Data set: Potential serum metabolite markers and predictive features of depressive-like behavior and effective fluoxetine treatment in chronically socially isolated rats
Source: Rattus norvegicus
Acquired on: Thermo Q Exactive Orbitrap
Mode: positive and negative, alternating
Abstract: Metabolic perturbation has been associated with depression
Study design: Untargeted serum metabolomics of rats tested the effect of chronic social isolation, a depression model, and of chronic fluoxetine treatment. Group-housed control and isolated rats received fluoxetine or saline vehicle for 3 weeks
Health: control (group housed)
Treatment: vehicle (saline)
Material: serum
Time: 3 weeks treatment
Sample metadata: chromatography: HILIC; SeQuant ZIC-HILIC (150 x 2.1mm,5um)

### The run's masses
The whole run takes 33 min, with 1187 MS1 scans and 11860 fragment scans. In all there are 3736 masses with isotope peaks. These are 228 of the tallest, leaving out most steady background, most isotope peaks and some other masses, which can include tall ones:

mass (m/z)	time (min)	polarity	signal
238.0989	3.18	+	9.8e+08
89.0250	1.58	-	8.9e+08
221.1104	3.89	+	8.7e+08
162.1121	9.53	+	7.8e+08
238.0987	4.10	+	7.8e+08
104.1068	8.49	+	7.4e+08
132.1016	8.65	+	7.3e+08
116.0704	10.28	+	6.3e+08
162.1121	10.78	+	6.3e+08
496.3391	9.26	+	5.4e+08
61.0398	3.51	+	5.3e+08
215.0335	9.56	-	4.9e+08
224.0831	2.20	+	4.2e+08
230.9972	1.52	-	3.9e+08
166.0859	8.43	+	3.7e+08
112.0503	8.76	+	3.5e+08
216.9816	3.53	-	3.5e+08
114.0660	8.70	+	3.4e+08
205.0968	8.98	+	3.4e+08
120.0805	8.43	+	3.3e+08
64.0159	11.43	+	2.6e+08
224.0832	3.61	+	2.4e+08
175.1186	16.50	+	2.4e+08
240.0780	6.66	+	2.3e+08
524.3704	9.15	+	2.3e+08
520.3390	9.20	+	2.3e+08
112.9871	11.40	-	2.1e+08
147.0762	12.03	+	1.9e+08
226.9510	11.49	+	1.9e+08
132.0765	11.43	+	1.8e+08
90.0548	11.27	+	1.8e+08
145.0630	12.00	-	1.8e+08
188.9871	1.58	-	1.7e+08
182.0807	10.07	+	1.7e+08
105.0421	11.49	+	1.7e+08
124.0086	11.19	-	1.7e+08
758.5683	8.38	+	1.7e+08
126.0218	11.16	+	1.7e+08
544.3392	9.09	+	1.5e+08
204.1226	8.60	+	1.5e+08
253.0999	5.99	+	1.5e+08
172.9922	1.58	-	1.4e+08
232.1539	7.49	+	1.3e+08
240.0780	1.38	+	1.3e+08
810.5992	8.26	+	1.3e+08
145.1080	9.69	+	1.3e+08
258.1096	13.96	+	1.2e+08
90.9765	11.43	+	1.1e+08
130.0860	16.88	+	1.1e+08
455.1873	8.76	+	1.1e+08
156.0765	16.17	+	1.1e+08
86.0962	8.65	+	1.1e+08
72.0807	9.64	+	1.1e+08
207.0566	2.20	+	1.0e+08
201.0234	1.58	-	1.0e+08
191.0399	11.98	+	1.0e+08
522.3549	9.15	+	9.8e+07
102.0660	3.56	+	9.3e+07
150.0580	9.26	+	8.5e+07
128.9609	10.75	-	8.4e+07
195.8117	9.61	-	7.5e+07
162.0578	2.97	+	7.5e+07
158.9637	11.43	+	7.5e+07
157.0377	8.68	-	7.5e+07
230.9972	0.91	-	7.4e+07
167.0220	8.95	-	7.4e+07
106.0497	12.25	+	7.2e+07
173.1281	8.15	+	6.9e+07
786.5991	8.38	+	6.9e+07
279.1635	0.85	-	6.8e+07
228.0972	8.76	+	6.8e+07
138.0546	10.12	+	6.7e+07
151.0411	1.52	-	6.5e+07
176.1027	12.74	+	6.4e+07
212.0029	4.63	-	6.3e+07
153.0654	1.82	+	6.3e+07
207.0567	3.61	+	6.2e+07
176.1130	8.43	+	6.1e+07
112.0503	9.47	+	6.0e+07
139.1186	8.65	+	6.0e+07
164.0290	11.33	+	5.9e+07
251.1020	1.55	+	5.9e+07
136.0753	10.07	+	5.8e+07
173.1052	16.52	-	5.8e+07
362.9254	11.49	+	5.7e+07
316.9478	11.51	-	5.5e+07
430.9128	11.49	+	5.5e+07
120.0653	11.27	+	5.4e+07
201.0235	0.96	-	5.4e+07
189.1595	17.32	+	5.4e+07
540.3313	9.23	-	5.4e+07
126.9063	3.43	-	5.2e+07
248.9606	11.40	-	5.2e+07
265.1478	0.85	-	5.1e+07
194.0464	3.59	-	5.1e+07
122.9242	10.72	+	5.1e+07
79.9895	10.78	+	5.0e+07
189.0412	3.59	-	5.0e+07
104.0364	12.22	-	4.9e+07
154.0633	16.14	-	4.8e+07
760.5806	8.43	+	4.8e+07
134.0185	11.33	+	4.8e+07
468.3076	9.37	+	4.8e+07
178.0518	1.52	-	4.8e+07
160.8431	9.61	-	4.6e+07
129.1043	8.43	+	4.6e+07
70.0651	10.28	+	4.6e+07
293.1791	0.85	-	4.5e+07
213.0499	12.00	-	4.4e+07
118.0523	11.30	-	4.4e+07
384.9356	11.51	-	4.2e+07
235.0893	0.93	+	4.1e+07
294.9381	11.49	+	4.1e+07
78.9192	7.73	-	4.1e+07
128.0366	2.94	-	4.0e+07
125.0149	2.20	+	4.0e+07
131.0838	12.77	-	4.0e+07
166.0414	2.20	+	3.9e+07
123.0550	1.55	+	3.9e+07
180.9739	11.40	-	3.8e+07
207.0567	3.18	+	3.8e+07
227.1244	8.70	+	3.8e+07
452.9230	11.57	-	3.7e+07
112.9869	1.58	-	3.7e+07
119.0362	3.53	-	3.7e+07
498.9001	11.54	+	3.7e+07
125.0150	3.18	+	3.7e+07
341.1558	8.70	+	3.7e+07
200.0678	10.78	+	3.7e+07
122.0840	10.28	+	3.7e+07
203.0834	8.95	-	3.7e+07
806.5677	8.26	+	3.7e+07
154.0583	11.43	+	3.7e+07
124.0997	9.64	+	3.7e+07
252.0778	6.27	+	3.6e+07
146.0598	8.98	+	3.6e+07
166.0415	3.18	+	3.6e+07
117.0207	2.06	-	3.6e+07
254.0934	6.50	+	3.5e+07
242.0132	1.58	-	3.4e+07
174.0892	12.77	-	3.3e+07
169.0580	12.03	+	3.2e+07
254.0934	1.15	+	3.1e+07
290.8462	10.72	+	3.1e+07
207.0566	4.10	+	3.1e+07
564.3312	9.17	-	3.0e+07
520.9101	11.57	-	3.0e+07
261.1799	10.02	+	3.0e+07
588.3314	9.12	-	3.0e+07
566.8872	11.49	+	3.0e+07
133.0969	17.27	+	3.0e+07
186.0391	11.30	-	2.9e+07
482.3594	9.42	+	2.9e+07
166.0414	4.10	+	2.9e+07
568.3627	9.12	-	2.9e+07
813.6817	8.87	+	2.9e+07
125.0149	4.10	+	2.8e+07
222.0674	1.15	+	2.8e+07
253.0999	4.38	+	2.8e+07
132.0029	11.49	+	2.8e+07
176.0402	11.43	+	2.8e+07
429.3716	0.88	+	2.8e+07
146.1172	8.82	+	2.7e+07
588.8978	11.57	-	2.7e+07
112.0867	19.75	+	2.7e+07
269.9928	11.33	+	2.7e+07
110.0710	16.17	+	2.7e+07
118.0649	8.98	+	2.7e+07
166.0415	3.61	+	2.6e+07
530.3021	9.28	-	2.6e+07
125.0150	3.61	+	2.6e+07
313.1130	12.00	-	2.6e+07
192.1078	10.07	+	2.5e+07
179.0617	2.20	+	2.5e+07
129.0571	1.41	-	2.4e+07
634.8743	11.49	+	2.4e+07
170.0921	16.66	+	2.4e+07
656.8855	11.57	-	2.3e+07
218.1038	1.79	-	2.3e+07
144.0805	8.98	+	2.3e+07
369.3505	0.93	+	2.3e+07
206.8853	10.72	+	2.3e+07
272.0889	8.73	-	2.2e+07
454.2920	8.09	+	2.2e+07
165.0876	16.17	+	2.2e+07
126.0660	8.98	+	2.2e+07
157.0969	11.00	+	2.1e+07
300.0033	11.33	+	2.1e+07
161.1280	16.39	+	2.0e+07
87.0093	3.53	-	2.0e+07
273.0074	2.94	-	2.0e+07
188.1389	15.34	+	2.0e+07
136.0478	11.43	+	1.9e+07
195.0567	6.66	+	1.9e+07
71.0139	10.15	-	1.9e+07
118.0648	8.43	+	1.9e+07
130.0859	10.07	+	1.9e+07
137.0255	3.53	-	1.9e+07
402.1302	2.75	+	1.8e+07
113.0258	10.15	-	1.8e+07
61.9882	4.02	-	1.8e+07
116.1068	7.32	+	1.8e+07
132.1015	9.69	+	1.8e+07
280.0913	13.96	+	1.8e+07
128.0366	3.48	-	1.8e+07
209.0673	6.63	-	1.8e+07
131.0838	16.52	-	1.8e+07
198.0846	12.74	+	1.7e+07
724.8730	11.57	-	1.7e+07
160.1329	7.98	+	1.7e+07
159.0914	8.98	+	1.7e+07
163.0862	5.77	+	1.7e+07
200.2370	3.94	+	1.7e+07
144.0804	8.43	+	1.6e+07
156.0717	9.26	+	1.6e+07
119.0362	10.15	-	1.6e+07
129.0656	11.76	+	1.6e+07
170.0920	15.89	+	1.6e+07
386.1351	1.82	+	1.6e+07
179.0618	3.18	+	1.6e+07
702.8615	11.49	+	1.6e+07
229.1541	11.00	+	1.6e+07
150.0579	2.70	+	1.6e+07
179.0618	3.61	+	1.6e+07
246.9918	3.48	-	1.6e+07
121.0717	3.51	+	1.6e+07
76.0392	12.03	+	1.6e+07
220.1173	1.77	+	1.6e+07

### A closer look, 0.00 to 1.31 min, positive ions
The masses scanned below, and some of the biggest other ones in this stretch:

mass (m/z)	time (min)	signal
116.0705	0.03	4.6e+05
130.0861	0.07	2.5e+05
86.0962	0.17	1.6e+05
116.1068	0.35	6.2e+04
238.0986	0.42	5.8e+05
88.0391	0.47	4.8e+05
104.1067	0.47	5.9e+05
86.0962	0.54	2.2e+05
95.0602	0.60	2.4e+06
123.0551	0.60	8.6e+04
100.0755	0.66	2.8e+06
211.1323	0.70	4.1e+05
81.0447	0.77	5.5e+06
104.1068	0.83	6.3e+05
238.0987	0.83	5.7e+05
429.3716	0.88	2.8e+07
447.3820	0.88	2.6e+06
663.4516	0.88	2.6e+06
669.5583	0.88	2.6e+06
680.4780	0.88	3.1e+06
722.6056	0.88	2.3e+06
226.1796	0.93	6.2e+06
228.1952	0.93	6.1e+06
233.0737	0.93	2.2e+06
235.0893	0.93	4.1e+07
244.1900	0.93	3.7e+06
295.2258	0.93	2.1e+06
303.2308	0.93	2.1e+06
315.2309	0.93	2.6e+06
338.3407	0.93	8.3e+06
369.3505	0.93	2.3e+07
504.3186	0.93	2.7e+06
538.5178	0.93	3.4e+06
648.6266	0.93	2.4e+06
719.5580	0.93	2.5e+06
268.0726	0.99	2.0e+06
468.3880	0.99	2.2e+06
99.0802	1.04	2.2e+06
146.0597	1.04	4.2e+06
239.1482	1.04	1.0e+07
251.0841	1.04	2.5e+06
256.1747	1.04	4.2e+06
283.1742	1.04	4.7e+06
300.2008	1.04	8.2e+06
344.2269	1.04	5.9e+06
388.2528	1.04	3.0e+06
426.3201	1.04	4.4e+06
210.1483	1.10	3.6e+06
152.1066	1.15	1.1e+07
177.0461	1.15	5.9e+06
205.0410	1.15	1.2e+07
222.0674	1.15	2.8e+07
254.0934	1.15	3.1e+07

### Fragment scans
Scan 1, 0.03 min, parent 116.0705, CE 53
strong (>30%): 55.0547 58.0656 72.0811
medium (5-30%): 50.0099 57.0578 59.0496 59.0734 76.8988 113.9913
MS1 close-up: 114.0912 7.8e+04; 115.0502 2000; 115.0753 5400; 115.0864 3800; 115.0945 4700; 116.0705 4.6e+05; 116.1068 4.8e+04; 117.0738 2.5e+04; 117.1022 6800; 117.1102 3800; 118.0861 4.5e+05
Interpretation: The ion is C5H10NO2+. Confidence 1.00.
Fragment ions: m/z 72.0811 C4H10N+ (loss of CO2); m/z 59.0496 C3H7O+ (loss of C2H3NO); m/z 58.0656 C3H8N+ (loss of C2H2O2); m/z 55.0547 C4H7+ (loss of CH3NO2)

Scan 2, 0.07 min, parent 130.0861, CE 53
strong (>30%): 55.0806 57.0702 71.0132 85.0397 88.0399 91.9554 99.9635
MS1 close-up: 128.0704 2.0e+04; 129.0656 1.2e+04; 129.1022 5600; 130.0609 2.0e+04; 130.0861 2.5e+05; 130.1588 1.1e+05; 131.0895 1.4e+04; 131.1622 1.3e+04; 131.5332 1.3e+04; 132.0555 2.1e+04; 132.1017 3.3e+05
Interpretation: The ion is C6H12NO2+. Confidence 0.99.
Fragment ions: m/z 88.0399 C3H6NO2+ (loss of C3H6); m/z 71.0132 C3H3O2+ (loss of C3H9N); m/z 57.0702 C4H9+ (loss of C2H3NO2)

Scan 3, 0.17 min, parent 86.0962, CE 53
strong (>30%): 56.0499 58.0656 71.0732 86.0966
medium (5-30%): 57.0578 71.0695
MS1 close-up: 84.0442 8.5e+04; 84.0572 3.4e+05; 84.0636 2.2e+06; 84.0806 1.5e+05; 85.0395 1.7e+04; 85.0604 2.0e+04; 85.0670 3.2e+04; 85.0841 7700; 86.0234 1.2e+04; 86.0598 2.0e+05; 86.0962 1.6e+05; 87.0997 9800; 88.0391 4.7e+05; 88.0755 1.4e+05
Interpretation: The ion is C5H12N+. Confidence 0.98.
Candidates, with the chance of each: N,N-dimethylcyclopropanamine, CN(C)C1CC1 as [M+H]+ (7%); 1,1,2-trimethylaziridin-1-ium, CC1C[N+]1(C)C as [M]+ (3%); 1-ethyl-2-methylaziridine, CCN1CC1C as [M+H]+ (3%); none of these (87%)
Fragment ions: m/z 86.0966 precursor; m/z 58.0656 C3H8N+ (loss of C2H4); m/z 56.0499 C3H6N+ (loss of C2H6)

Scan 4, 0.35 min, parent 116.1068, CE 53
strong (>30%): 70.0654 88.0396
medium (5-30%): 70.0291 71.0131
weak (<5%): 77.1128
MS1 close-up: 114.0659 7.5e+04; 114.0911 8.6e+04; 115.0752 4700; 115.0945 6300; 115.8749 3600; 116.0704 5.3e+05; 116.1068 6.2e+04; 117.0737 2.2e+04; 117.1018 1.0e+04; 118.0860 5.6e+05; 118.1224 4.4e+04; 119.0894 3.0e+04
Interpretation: The ion is C6H14NO+. Confidence 1.00.
Fragment ions: m/z 70.0654 C4H8N+ (loss of C2H6O)

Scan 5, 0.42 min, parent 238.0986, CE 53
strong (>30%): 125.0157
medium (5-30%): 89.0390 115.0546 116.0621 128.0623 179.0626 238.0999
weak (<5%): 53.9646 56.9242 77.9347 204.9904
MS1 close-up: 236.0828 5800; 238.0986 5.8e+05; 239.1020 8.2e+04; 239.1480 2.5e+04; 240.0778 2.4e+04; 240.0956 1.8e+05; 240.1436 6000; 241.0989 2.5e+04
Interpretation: The ion is C13H17ClNO+. Confidence 0.99. Class: Benzene and substituted derivatives.
Fragment ions: m/z 238.0999 precursor; m/z 179.0626 C11H12Cl+ (loss of C2H5NO); m/z 128.0623 C10H8+•; m/z 125.0157 C7H6Cl+; m/z 115.0546 C9H7+; m/z 89.0390 C7H5+

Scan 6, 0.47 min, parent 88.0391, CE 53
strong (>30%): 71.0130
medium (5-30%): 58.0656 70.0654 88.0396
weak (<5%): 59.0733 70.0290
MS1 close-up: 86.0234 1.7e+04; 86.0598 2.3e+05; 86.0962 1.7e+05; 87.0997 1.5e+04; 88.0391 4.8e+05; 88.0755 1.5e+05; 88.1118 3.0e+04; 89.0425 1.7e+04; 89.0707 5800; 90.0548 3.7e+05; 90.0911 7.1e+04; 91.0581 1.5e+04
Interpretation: The ion is C3H6NO2+. Confidence 1.00.
Fragment ions: m/z 88.0396 precursor; m/z 71.0130 C3H3O2+ (loss of NH3); m/z 70.0290 C3H4NO+ (loss of H2O)

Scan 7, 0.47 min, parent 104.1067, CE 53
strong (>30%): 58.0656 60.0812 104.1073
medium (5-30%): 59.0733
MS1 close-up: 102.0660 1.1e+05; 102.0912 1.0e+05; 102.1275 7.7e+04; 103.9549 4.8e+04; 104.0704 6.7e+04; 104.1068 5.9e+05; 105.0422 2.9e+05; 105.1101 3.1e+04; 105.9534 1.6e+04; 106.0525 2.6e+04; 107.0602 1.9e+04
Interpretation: Choline, C[N+](C)(C)CCO; C5H14NO, [M]+. No standard was run. Confidence 0.92. Class: Organonitrogen compounds.
Candidates for C5H14NO [M]+, with the chance of each: Choline, C[N+](C)(C)CCO (92%); none of these (8%)
Fragment ions: m/z 104.1073 precursor; m/z 60.0812 C3H10N+ protonated trimethylamine; m/z 58.0656 C3H8N+ dimethyliminium

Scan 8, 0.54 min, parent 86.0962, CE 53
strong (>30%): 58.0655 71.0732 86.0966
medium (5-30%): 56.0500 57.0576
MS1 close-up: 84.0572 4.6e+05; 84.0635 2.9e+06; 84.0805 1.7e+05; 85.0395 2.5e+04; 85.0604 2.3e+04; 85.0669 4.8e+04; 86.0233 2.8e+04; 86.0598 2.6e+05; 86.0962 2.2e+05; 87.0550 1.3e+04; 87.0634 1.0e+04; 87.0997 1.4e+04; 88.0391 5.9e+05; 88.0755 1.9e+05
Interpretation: The ion is C5H12N+. Confidence 1.00. Class: Organonitrogen compounds.
Fragment ions: m/z 86.0966 precursor; m/z 58.0655 C3H8N+ (loss of C2H4); m/z 56.0500 C3H6N+ (loss of C2H6)

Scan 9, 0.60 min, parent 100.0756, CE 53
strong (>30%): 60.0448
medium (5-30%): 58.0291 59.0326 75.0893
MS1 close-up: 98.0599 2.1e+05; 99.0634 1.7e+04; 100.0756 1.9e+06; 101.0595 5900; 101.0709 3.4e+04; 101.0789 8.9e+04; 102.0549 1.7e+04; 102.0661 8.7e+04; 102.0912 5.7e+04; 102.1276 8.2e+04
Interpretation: The ion is C5H10NO+. Confidence 0.99.
Fragment ions: m/z 60.0448 C2H6NO+ (loss of C3H4); m/z 58.0291 C2H4NO+ (loss of C3H6)

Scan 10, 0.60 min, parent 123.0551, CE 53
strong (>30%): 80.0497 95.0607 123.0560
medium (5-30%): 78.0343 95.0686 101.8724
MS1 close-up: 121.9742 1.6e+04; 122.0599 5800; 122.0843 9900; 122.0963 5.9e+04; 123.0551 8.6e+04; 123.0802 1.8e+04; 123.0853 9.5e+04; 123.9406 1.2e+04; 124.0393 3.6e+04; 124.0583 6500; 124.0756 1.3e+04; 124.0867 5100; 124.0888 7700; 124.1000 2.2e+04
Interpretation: Ion C6H7N2O+, likely [M+H]+ of C6H6N2O; structure open. Confidence 1.00.
Candidates for C6H6N2O [M+H]+, with the chance of each: Nicotinamide, NC(=O)c1cccnc1 (17%); Isonicotinamide, NC(=O)c1ccncc1 (13%); N=C1C=CC(=NO)C=C1 (in silico) (5%); none of these (65%)
Fragment ions: m/z 123.0560 precursor; m/z 95.0607 C5H7N2+ (loss of CO); m/z 80.0497 C5H6N+ (loss of HNCO); m/z 78.0343 C5H4N+ (loss of CH3NO)

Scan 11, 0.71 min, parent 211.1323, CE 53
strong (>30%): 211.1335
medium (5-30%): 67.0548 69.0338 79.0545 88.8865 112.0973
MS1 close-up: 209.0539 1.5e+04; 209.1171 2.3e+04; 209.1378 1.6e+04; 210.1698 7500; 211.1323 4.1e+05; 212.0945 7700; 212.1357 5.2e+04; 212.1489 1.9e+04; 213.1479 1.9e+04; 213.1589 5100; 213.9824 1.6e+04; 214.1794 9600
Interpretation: The ion is C12H19O3+. Confidence 0.98.
Fragment ions: m/z 211.1335 precursor; m/z 79.0545 C6H7+; m/z 69.0338 C4H5O+; m/z 67.0548 C5H7+

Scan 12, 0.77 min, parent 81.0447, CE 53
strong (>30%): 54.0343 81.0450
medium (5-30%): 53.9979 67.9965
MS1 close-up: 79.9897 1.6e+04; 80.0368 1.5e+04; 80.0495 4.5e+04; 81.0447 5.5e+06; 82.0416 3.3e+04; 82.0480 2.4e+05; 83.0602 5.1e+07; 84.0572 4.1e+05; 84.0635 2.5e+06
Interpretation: Ion C4H5N2+, likely [M+H]+ of C4H4N2; structure open. Confidence 0.97.
Candidates for C4H4N2 [M+H]+, with the chance of each: Pyrimidine, c1cncnc1 (41%); Pyrazine, c1cnccn1 (29%); Pyridazine, c1ccnnc1 (10%); none of these (20%)
Fragment ions: m/z 81.0450 precursor; m/z 54.0343 C3H4N+ (loss of HCN)

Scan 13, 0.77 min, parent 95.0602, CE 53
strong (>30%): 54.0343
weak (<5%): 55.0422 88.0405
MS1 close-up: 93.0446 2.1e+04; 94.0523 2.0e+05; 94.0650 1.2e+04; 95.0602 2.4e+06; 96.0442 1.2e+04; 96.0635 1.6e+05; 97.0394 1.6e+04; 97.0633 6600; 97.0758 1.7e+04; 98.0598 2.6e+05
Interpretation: The ion is C5H7N2+. Confidence 0.98.
Fragment ions: m/z 54.0343 C3H4N+ (loss of C2H3N)

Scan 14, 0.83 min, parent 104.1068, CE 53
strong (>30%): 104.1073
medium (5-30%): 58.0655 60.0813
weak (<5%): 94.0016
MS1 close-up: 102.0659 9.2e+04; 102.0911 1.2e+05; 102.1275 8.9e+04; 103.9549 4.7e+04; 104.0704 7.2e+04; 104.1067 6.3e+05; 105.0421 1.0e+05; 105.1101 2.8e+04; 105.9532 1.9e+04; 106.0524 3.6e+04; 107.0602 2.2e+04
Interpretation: The ion is C5H14NO+. Confidence 1.00. Class: Organonitrogen compounds.
Fragment ions: m/z 104.1073 precursor; m/z 60.0813 C3H10N+ (loss of C2H4O); m/z 58.0655 C3H8N+ (loss of C2H6O)

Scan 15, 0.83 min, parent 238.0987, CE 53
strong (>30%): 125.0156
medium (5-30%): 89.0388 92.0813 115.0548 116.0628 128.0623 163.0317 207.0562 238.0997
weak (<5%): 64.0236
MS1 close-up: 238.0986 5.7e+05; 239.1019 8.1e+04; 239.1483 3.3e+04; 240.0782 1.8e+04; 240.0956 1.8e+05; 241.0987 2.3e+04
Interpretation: The ion is C13H17ClNO+. Confidence 1.00. Class: Benzene and substituted derivatives.
Fragment ions: m/z 238.0997 precursor; m/z 163.0317 C10H8Cl+ (loss of C3H9NO); m/z 128.0623 C10H8+•; m/z 125.0156 C7H6Cl+; m/z 115.0548 C9H7+; m/z 89.0388 C7H5+

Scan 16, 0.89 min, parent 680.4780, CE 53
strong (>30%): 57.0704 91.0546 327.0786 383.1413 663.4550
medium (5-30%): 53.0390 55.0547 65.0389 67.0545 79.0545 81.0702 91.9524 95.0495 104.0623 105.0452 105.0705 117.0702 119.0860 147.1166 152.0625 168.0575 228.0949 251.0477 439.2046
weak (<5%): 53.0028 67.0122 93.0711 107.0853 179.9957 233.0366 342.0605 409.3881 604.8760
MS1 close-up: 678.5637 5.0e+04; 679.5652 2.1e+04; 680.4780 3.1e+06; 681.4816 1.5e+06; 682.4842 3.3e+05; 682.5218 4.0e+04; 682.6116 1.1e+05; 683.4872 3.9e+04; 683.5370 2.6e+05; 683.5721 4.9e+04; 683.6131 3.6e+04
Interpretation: The ion is C42H67NO4P+. Confidence 0.92. Class: Organic phosphoric acids and derivatives.
Fragment ions: m/z 663.4550 C42H64O4P+ (loss of NH3); m/z 439.2046 C26H32O4P+; m/z 383.1413 C22H24O4P+; m/z 327.0786 C18H16O4P+; m/z 251.0477 C12H12O4P+; m/z 233.0366 C12H10O3P+; m/z 147.1166 C11H15+; m/z 119.0860 C9H11+; m/z 117.0702 C9H9+; m/z 105.0705 C8H9+; m/z 95.0495 C6H7O+; m/z 93.0711 C7H9+; m/z 91.0546 C7H7+; m/z 81.0702 C6H9+; m/z 79.0545 C6H7+; m/z 67.0545 C5H7+; m/z 65.0389 C5H5+; m/z 57.0704 C4H9+; m/z 55.0547 C4H7+; m/z 53.0390 C4H5+; m/z 53.0028 C3HO+

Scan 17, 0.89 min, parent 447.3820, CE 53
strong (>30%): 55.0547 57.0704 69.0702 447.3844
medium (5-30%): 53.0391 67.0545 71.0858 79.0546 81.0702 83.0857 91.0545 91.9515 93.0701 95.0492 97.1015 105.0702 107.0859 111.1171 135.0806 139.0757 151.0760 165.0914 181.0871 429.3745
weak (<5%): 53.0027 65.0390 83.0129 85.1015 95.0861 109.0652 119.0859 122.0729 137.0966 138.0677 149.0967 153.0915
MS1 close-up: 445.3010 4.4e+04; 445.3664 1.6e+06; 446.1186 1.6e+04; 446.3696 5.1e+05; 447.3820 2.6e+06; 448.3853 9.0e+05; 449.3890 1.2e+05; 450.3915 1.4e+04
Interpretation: The ion is C29H51O3+. Confidence 1.00. Class: Prenol lipids.
Fragment ions: m/z 447.3844 precursor; m/z 429.3745 C29H49O2+ (loss of H2O); m/z 181.0871 C10H13O3+; m/z 165.0914 C10H13O2+; m/z 153.0915 C9H13O2+; m/z 151.0760 C9H11O2+; m/z 149.0967 C10H13O+; m/z 139.0757 C8H11O2+; m/z 137.0966 C9H13O+; m/z 135.0806 C9H11O+; m/z 119.0859 C9H11+; m/z 111.1171 C8H15+; m/z 109.0652 C7H9O+; m/z 107.0859 C8H11+; m/z 105.0702 C8H9+; m/z 97.1015 C7H13+; m/z 95.0861 C7H11+; m/z 95.0492 C6H7O+; m/z 93.0701 C7H9+; m/z 91.0545 C7H7+; m/z 85.1015 C6H13+; m/z 83.0857 C6H11+; m/z 83.0129 C4H3O2+; m/z 81.0702 C6H9+; m/z 79.0546 C6H7+; m/z 71.0858 C5H11+; m/z 69.0702 C5H9+; m/z 67.0545 C5H7+; m/z 65.0390 C5H5+; m/z 57.0704 C4H9+; m/z 55.0547 C4H7+; m/z 53.0391 C4H5+; m/z 53.0027 C3HO+

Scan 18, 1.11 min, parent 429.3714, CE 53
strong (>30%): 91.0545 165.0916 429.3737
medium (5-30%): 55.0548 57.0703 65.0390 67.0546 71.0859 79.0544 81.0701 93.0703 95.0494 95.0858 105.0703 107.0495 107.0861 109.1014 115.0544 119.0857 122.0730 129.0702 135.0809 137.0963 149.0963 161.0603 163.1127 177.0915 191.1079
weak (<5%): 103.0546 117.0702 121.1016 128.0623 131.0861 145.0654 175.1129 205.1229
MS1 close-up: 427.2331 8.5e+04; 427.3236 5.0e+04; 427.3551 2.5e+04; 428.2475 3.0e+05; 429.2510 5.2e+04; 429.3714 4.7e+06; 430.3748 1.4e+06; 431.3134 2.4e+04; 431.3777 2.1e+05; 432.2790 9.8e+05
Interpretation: The ion is C29H49O2+. Confidence 0.97.
Fragment ions: m/z 429.3737 precursor; m/z 205.1229 C13H17O2+; m/z 191.1079 C12H15O2+; m/z 177.0915 C11H13O2+; m/z 175.1129 C12H15O+; m/z 165.0916 C10H13O2+; m/z 163.1127 C11H15O+; m/z 161.0603 C10H9O2+; m/z 149.0963 C10H13O+; m/z 145.0654 C10H9O+; m/z 137.0963 C9H13O+; m/z 135.0809 C9H11O+; m/z 131.0861 C10H11+; m/z 129.0702 C10H9+; m/z 122.0730 C8H10O+•; m/z 121.1016 C9H13+; m/z 119.0857 C9H11+; m/z 117.0702 C9H9+; m/z 115.0544 C9H7+; m/z 109.1014 C8H13+; m/z 107.0861 C8H11+; m/z 107.0495 C7H7O+; m/z 105.0703 C8H9+; m/z 103.0546 C8H7+; m/z 95.0858 C7H11+; m/z 95.0494 C6H7O+; m/z 93.0703 C7H9+; m/z 91.0545 C7H7+; m/z 81.0701 C6H9+; m/z 79.0544 C6H7+; m/z 71.0859 C5H11+; m/z 67.0546 C5H7+; m/z 65.0390 C5H5+; m/z 57.0703 C4H9+; m/z 55.0548 C4H7+

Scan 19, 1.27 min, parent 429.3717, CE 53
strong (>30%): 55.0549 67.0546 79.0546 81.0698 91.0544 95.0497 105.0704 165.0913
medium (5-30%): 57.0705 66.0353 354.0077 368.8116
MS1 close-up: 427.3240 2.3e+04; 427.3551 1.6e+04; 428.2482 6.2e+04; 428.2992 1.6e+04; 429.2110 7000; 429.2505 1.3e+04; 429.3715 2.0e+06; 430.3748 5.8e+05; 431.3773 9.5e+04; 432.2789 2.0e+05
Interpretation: Ion formula probably C29H49O2+. Confidence 0.87.
Fragment ions: m/z 165.0913 C10H13O2+; m/z 105.0704 C8H9+; m/z 95.0497 C6H7O+; m/z 91.0544 C7H7+; m/z 81.0698 C6H9+; m/z 79.0546 C6H7+; m/z 67.0546 C5H7+; m/z 57.0705 C4H9+; m/z 55.0549 C4H7+

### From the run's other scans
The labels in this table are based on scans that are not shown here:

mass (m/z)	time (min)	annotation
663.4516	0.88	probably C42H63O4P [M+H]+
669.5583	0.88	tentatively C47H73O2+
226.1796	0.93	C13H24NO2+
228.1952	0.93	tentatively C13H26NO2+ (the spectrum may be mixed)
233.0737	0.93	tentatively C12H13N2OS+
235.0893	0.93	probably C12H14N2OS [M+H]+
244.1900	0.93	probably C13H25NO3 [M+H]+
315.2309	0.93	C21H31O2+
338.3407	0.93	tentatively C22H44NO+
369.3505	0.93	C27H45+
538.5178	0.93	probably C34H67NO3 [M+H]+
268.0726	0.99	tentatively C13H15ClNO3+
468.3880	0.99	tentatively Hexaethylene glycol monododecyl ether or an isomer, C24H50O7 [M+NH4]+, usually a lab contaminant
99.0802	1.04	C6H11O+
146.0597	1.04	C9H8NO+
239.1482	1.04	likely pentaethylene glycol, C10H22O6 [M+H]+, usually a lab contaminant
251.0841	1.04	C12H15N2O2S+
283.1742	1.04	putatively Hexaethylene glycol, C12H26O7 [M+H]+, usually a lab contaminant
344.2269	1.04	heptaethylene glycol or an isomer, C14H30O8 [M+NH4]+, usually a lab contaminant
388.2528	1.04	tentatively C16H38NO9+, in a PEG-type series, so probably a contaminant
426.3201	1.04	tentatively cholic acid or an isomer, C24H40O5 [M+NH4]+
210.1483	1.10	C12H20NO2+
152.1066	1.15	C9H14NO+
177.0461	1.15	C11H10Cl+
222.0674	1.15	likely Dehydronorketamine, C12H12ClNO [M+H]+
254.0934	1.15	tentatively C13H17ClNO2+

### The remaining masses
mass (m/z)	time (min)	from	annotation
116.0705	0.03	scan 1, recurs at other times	C5H10NO2+ (perhaps background, or a peak's tail)
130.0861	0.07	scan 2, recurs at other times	C6H12NO2+ (perhaps background, or a peak's tail)
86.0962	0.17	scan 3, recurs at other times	C5H12N+ (perhaps background, or a peak's tail)
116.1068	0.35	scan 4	C6H14NO+
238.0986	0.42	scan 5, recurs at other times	C13H17ClNO+ (perhaps background, or a peak's tail)
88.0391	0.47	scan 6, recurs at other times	C3H6NO2+ (perhaps background, or a peak's tail)
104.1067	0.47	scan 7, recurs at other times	Choline, C5H14NO [M]+ (perhaps background, or a peak's tail)
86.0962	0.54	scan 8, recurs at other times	C5H12N+ (perhaps background, or a peak's tail)
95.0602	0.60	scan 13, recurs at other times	C5H7N2+ (perhaps background, or a peak's tail)
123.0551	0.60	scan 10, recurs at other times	probably C6H6N2O [M+H]+ (perhaps background, or a peak's tail)
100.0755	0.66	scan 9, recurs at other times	C5H10NO+ (perhaps background, or a peak's tail)
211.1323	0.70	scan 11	C12H19O3+
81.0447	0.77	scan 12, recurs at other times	probably C4H4N2 [M+H]+ (perhaps background, or a peak's tail)
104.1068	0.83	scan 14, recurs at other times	C5H14NO+ (perhaps background, or a peak's tail)
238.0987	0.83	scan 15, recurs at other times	C13H17ClNO+ (perhaps background, or a peak's tail)
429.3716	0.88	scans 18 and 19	C29H49O2+
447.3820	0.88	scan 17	C29H51O3+
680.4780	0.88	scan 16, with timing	probably [M+NH4]+ of the molecule that gives 663.4516 (C42H63O4P)
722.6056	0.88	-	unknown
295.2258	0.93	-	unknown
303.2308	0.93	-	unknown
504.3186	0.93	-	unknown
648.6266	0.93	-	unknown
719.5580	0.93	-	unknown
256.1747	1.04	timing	probably [M+NH4]+ of the molecule that gives 239.1482 (likely pentaethylene glycol), usually a lab contaminant
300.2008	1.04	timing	probably [M+NH4]+ of the molecule that gives 283.1742 (putatively Hexaethylene glycol), usually a lab contaminant
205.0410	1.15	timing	probably [M+H-NH3]+ of the molecule that gives 222.0674 (likely Dehydronorketamine)

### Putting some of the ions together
- At 0.88 min, 2 masses probably come from one molecule, C42H63O4P: 663.4516 [M+H]+ and 680.4780 [M+NH4]+.
- At 1.04 min, 2 masses probably come from one molecule, likely pentaethylene glycol (C10H22O6), usually a lab contaminant: 239.1482 [M+H]+ and 256.1747 [M+NH4]+.
- At 1.04 min, 2 masses probably come from one molecule, putatively Hexaethylene glycol (C12H26O7), usually a lab contaminant: 283.1742 [M+H]+ and 300.2008 [M+NH4]+.
- At 1.15 min, 2 masses probably come from one molecule, likely Dehydronorketamine (C12H12ClNO): 222.0674 [M+H]+ and 205.0410 [M+H-NH3]+.